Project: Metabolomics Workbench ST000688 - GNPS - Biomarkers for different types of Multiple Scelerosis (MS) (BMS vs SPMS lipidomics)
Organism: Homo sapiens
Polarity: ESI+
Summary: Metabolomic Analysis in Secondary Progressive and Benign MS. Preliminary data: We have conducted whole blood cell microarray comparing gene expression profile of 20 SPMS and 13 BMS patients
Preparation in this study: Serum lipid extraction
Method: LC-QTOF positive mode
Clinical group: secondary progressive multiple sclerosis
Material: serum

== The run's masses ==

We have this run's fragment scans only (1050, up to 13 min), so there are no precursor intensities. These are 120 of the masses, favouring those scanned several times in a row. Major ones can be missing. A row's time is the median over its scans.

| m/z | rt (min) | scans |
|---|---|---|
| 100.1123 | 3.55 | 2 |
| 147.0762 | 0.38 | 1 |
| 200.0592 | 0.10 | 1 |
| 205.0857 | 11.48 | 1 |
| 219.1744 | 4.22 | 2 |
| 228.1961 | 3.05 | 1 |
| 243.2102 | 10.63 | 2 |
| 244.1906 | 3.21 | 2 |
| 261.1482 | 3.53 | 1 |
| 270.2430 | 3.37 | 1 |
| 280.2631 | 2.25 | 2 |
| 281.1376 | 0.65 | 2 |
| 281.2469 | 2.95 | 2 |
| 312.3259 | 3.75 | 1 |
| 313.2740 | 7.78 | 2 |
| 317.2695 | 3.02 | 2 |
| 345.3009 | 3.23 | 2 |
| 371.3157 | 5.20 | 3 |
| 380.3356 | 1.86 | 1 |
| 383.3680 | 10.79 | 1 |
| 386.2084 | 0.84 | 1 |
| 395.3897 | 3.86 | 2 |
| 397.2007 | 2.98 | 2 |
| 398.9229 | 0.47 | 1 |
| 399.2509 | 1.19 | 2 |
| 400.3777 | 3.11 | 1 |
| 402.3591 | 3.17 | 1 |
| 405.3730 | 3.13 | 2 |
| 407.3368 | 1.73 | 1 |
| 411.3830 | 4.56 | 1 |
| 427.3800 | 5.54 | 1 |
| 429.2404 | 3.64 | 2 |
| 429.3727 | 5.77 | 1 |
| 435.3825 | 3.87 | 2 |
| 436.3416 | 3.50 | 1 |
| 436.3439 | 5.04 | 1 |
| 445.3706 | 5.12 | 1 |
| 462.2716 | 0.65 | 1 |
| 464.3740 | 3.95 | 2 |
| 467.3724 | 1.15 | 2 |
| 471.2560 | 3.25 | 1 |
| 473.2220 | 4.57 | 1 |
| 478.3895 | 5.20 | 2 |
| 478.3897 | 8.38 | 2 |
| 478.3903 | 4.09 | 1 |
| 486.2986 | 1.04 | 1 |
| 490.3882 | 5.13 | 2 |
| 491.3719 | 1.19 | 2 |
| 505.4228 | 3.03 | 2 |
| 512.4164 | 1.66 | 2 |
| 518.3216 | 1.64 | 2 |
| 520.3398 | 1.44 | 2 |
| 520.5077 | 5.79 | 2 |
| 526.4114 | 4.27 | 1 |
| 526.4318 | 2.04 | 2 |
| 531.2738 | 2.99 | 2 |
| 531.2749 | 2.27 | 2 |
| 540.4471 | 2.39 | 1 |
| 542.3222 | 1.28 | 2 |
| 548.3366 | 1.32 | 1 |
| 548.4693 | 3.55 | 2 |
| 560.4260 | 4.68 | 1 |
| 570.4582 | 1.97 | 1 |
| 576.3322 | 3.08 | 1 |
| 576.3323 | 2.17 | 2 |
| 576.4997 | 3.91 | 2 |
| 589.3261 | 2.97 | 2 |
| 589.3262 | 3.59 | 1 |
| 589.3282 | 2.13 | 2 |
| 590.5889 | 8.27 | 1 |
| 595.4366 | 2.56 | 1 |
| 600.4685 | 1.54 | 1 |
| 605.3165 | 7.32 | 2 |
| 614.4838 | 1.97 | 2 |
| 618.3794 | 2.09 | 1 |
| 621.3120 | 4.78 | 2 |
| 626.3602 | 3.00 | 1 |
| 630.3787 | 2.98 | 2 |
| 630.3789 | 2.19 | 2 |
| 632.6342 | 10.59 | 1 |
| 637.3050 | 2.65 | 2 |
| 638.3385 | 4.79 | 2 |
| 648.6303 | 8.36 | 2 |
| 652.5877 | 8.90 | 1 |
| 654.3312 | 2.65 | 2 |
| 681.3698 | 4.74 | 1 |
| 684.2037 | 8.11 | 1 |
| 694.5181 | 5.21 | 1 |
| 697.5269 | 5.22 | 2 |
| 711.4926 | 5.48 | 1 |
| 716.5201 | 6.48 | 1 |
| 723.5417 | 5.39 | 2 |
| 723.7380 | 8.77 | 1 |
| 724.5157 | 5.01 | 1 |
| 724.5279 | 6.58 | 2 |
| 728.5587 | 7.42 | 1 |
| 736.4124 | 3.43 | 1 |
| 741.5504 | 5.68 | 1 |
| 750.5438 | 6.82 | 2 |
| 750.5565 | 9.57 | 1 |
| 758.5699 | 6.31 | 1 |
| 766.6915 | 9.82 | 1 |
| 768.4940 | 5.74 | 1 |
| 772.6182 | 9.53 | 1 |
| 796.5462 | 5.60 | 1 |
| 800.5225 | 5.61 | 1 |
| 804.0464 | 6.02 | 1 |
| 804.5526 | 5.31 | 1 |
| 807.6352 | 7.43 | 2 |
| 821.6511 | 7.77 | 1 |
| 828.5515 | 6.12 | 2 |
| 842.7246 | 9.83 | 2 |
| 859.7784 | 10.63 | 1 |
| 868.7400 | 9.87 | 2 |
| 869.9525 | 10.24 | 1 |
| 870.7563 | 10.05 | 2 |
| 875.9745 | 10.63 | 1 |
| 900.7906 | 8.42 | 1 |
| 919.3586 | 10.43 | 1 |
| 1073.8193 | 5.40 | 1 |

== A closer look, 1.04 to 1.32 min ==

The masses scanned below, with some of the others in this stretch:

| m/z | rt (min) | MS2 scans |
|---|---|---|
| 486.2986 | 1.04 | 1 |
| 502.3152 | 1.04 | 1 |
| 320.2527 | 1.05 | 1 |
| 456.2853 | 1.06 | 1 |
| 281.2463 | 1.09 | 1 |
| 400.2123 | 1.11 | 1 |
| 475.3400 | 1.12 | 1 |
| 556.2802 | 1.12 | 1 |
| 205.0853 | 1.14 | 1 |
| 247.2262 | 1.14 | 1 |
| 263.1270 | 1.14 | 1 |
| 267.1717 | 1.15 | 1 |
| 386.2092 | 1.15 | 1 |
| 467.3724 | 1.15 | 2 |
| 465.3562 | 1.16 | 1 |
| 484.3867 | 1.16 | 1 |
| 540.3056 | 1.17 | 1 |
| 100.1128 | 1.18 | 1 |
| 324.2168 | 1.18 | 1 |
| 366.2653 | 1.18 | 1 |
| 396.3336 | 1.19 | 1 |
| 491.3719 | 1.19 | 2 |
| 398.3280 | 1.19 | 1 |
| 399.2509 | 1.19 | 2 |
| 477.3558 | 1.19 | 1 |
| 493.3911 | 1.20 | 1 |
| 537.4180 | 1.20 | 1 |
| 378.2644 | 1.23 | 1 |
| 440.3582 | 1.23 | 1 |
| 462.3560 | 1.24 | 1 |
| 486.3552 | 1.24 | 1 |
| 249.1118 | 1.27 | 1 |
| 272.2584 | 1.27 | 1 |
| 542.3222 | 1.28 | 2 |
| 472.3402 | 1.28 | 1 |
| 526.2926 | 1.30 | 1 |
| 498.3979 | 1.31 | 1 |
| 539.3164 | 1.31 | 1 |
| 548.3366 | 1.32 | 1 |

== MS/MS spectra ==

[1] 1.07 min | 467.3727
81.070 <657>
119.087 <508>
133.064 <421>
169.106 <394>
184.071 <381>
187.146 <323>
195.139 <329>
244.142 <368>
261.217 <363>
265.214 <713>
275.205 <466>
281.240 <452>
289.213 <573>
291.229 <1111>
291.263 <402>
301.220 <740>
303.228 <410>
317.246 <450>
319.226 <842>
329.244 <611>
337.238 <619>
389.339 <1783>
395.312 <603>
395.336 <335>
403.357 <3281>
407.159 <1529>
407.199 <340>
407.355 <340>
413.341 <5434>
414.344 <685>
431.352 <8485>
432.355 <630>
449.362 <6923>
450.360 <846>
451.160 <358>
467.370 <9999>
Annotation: Tentative composition C28H51O5+. This scan alone may not settle the call.
Assigned peaks:
m/z 467.370 precursor
m/z 449.362 C28H49O4+ loss of H2O
m/z 431.352 C28H47O3+ loss of 2 H2O
m/z 413.341 C28H45O2+ loss of 3 H2O
m/z 403.357 C27H47O2+ loss of CH2O2 + H2O
m/z 395.312 C24H43O4+ loss of C4H8O
m/z 389.339 C26H45O2+ loss of C2H6O3
m/z 337.238 C20H33O4+
m/z 291.229 C19H31O2+
m/z 265.214 C17H29O2+
m/z 133.064 C9H9O+
m/z 81.070 C6H9+

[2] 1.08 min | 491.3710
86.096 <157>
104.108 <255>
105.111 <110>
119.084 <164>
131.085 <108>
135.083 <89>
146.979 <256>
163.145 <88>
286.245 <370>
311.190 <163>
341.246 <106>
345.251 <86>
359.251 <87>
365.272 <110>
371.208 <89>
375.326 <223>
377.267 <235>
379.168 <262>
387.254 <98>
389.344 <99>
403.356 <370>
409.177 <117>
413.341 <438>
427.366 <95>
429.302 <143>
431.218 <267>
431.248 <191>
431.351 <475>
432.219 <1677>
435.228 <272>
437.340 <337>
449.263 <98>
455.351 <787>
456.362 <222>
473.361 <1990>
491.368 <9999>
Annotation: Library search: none. No formula scored well. Precursor loses H2O to 473.361, 3 H2O to 437.340, C2H4O2 to 431.351. Fragments with one fitting formula: 131.085 C10H11+, 104.108 C5H14NO+, 86.096 C5H12N+.

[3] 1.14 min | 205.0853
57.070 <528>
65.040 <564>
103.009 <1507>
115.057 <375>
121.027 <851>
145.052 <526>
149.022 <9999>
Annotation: [M+H-H2O]+ of C12H14O4; probably Monobutyl phthalate, CCCCOC(=O)c1ccccc1C(=O)O or a near isomer.
Candidates for C12H14O4 [M+H-H2O]+, with the chance of each:
Monobutyl phthalate, CCCCOC(=O)c1ccccc1C(=O)O (0.40)
other (0.60)
Assigned peaks:
m/z 149.022 C8H5O3+ loss of C4H8
m/z 121.027 C7H5O2+ loss of C5H8O
m/z 57.070 C4H9+

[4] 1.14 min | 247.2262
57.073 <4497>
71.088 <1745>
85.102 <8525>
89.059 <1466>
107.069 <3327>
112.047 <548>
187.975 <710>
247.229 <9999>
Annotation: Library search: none. No formula scored well. Fragments with one fitting formula: 107.069 C4H11O3+, 89.059 C4H9O2+, 85.102 C6H13+. Possible markers: 89.059 (polyethylene glycol unit).

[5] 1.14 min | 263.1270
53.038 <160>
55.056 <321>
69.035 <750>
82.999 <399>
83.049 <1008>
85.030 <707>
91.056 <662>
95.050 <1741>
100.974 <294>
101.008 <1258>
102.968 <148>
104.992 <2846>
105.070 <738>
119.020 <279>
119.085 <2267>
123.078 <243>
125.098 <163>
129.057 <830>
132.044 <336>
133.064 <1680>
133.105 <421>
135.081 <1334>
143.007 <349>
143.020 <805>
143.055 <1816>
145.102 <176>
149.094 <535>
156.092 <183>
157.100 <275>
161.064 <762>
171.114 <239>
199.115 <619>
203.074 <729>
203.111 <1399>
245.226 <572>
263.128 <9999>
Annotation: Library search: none. No formula scored well. Fragments with one fitting formula: 145.102 C11H13+, 105.070 C8H9+, 95.050 C6H7O+, 69.035 C4H5O+, 53.038 C4H5+.

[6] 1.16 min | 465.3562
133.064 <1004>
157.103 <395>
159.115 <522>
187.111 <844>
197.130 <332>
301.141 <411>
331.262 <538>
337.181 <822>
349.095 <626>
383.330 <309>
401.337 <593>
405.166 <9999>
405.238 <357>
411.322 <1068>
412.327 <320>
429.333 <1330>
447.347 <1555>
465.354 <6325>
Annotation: Tentative composition C28H49O5+. This scan alone may not settle the call.

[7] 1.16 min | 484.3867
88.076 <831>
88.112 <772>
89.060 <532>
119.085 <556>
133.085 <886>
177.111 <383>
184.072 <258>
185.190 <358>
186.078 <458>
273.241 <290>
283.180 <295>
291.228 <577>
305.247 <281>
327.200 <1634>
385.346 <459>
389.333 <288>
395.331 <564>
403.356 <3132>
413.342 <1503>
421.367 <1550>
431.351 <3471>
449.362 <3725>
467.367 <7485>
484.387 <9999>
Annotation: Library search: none. No formula scored well. Fragments with one fitting formula: 119.085 C9H11+, 89.060 C4H9O2+, 88.112 C5H14N+, 88.076 C4H10NO+.

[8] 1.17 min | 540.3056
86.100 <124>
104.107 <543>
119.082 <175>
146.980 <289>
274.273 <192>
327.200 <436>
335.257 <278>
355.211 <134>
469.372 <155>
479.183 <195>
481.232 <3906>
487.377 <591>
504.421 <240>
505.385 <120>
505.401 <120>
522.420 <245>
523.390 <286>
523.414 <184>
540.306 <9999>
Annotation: C26H48NNaO7P+; most likely C26H48NO7P as [M+Na]+. No structure assigned. Class: Glycerophospholipids.
Assigned peaks:
m/z 540.306 precursor
m/z 481.232 C23H39NaO7P+ loss of C3H9N
m/z 274.273 C16H36NO2+
m/z 104.107 C5H14NO+

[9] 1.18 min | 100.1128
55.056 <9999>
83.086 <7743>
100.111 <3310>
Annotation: Composition C6H14N+; not identified further.

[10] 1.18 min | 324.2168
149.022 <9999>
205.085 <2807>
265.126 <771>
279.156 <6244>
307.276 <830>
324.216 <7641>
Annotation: Composition C18H30NO4+; not identified further. This scan alone may not settle the call.
Assigned peaks:
m/z 324.216 precursor
m/z 149.022 C8H5O3+

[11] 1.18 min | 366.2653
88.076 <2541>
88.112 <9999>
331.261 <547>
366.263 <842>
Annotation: Tentative composition C21H36NO4+.
Assigned peaks:
m/z 366.263 precursor
m/z 88.112 C5H14N+
m/z 88.076 C4H10NO+

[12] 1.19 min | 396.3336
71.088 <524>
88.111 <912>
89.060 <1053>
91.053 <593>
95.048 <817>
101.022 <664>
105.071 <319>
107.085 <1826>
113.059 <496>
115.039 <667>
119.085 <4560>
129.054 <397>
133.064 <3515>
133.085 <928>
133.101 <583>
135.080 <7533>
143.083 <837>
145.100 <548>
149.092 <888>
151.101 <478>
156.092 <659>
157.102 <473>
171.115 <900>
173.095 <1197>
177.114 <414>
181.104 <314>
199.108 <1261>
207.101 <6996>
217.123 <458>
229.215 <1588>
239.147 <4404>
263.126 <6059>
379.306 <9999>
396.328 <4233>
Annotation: C20H46NO6+; most likely C20H42O6 as [M+NH4]+. No structure assigned.
Candidates for C20H42O6 [M+NH4]+, with the chance of each:
2-[2-[2-[2-(2-decoxyethoxy)ethoxy]ethoxy]ethoxy]ethanol, CCCCCCCCCCOCCOCCOCCOCCOCCO (0.47)
other (0.53)
Assigned peaks:
m/z 396.328 precursor
m/z 379.306 C20H43O6+ loss of NH3
m/z 239.147 C10H23O6+
m/z 171.115 C13H15+
m/z 157.102 C12H13+
m/z 145.100 C11H13+
m/z 135.080 C9H11O+
m/z 133.101 C10H13+
m/z 133.085 C6H13O3+
m/z 133.064 C9H9O+
m/z 119.085 C9H11+
m/z 115.039 C5H7O3+
m/z 113.059 C6H9O2+
m/z 107.085 C8H11+
m/z 101.022 C4H5O3+
m/z 95.048 C6H7O+
m/z 89.060 C4H9O2+

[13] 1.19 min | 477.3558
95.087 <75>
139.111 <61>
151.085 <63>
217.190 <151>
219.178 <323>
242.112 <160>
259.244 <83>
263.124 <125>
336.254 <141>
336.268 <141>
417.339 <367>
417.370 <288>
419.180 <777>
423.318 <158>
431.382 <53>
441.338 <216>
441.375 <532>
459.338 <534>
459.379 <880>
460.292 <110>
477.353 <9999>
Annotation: Tentative composition C27H50NaO5+. This ion alone may not settle the call.

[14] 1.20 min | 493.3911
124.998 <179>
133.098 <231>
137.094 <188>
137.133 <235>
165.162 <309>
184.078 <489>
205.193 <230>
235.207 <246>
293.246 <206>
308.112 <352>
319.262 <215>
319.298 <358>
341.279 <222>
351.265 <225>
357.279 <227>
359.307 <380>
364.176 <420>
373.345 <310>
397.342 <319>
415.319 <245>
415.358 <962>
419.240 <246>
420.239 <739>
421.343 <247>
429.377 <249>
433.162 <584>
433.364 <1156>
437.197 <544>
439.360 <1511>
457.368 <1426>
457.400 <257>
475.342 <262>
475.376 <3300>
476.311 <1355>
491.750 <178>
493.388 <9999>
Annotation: Tentative composition C30H53O5+.
Assigned peaks:
m/z 493.388 precursor
m/z 475.376 C30H51O4+ loss of H2O
m/z 457.368 C30H49O3+ loss of 2 H2O
m/z 433.364 C28H49O3+ loss of C2H4O2
m/z 421.343 C30H45O+
m/z 415.358 C28H47O2+ loss of C2H6O3
m/z 415.319 C27H43O3+
m/z 373.345 C26H45O+
m/z 319.298 C22H39O+
m/z 319.262 C21H35O2+
m/z 293.246 C19H33O2+
m/z 205.193 C15H25+
m/z 165.162 C12H21+

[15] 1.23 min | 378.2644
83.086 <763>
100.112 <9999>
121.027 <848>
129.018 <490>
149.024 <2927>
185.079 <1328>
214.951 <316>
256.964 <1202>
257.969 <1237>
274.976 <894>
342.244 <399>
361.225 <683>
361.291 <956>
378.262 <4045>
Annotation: C22H36NO4+; most likely C22H35NO4 as [M+H]+. No structure assigned. Class: Benzene and substituted derivatives.
Assigned peaks:
m/z 378.262 precursor
m/z 149.024 C8H5O3+
m/z 129.018 C5H5O4+
m/z 121.027 C7H5O2+
m/z 100.112 C6H14N+
m/z 83.086 C6H11+

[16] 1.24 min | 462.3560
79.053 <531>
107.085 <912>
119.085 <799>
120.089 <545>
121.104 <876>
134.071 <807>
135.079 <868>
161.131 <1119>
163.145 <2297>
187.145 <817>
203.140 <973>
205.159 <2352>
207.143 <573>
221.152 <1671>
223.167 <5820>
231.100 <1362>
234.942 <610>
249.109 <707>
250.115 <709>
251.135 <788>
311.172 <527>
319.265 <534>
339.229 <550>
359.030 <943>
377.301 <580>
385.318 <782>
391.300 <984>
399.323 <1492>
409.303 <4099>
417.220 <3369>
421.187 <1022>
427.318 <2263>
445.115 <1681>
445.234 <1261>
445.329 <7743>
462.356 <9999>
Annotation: Tentative composition C28H48NO4+. This scan alone may not settle the call.
Assigned peaks:
m/z 462.356 precursor
m/z 445.329 C28H45O4+ loss of NH3
m/z 427.318 C28H43O3+ loss of H2O + NH3
m/z 399.323 C27H43O2+ loss of CH5NO2
m/z 391.300 C28H39O+
m/z 231.100 C14H15O3+
m/z 223.167 C14H23O2+
m/z 221.152 C14H21O2+
m/z 205.159 C14H21O+
m/z 161.131 C12H17+
m/z 134.071 C9H10O+•
m/z 119.085 C9H11+
m/z 107.085 C8H11+
m/z 79.053 C6H7+

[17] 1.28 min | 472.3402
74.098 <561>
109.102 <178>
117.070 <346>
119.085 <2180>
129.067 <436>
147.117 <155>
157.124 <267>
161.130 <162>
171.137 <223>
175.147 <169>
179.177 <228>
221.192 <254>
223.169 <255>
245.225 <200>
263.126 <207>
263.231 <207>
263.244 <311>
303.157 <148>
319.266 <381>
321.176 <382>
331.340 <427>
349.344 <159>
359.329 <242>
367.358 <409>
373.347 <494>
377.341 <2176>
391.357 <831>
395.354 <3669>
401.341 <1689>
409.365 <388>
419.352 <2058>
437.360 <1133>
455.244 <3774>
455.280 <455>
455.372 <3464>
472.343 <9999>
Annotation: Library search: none. No formula scored well. Fragments with one fitting formula: 119.085 C9H11+, 117.070 C9H9+.

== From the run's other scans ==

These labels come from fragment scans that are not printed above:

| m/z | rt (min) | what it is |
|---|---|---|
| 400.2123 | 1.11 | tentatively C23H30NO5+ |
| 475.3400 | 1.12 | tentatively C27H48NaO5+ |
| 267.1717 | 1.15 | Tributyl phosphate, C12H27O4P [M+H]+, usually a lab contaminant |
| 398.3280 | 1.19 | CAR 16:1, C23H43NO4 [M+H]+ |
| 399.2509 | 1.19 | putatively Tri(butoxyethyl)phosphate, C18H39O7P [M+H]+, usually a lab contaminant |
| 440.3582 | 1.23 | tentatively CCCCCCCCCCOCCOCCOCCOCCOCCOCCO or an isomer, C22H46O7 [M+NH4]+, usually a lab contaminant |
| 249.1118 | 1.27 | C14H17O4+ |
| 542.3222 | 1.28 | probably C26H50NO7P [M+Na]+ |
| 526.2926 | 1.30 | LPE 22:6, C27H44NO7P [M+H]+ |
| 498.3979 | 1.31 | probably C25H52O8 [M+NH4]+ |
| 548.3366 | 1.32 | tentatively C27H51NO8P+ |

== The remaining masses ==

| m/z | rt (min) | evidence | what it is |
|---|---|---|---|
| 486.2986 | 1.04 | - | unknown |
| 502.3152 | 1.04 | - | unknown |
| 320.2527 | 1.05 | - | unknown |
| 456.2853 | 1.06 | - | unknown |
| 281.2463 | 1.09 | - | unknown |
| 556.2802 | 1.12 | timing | probably [M+K]+ of the molecule that gives 540.3056 (C26H48NO7P) |
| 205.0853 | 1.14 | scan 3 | likely Monobutyl phthalate or an isomer, C12H14O4 [M+H-H2O]+, usually a lab contaminant |
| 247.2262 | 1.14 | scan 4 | unknown |
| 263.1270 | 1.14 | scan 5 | unknown |
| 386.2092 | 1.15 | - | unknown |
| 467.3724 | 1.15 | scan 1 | tentatively C28H51O5+ |
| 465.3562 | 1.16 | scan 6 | tentatively C28H49O5+ |
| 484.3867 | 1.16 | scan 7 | unknown |
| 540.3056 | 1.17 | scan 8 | probably C26H48NO7P [M+Na]+ |
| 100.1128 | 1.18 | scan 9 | probably C6H14N+ |
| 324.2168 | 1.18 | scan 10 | probably C18H30NO4+ |
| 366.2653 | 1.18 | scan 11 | tentatively C21H36NO4+ |
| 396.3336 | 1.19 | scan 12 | probably C20H42O6 [M+NH4]+ |
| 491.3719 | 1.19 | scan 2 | unknown |
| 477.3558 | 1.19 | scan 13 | tentatively C27H50NaO5+ |
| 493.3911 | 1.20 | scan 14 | tentatively C30H53O5+ |
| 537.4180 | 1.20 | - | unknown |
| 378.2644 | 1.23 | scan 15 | probably C22H35NO4 [M+H]+ |
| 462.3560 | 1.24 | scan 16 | tentatively C28H48NO4+ |
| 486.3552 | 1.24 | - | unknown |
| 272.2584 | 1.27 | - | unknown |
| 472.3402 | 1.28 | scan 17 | unknown |
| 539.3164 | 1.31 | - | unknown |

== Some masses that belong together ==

- At 1.17 min, 2 masses probably come from one molecule, C26H48NO7P: 540.3056 [M+Na]+ and 556.2802 [M+K]+.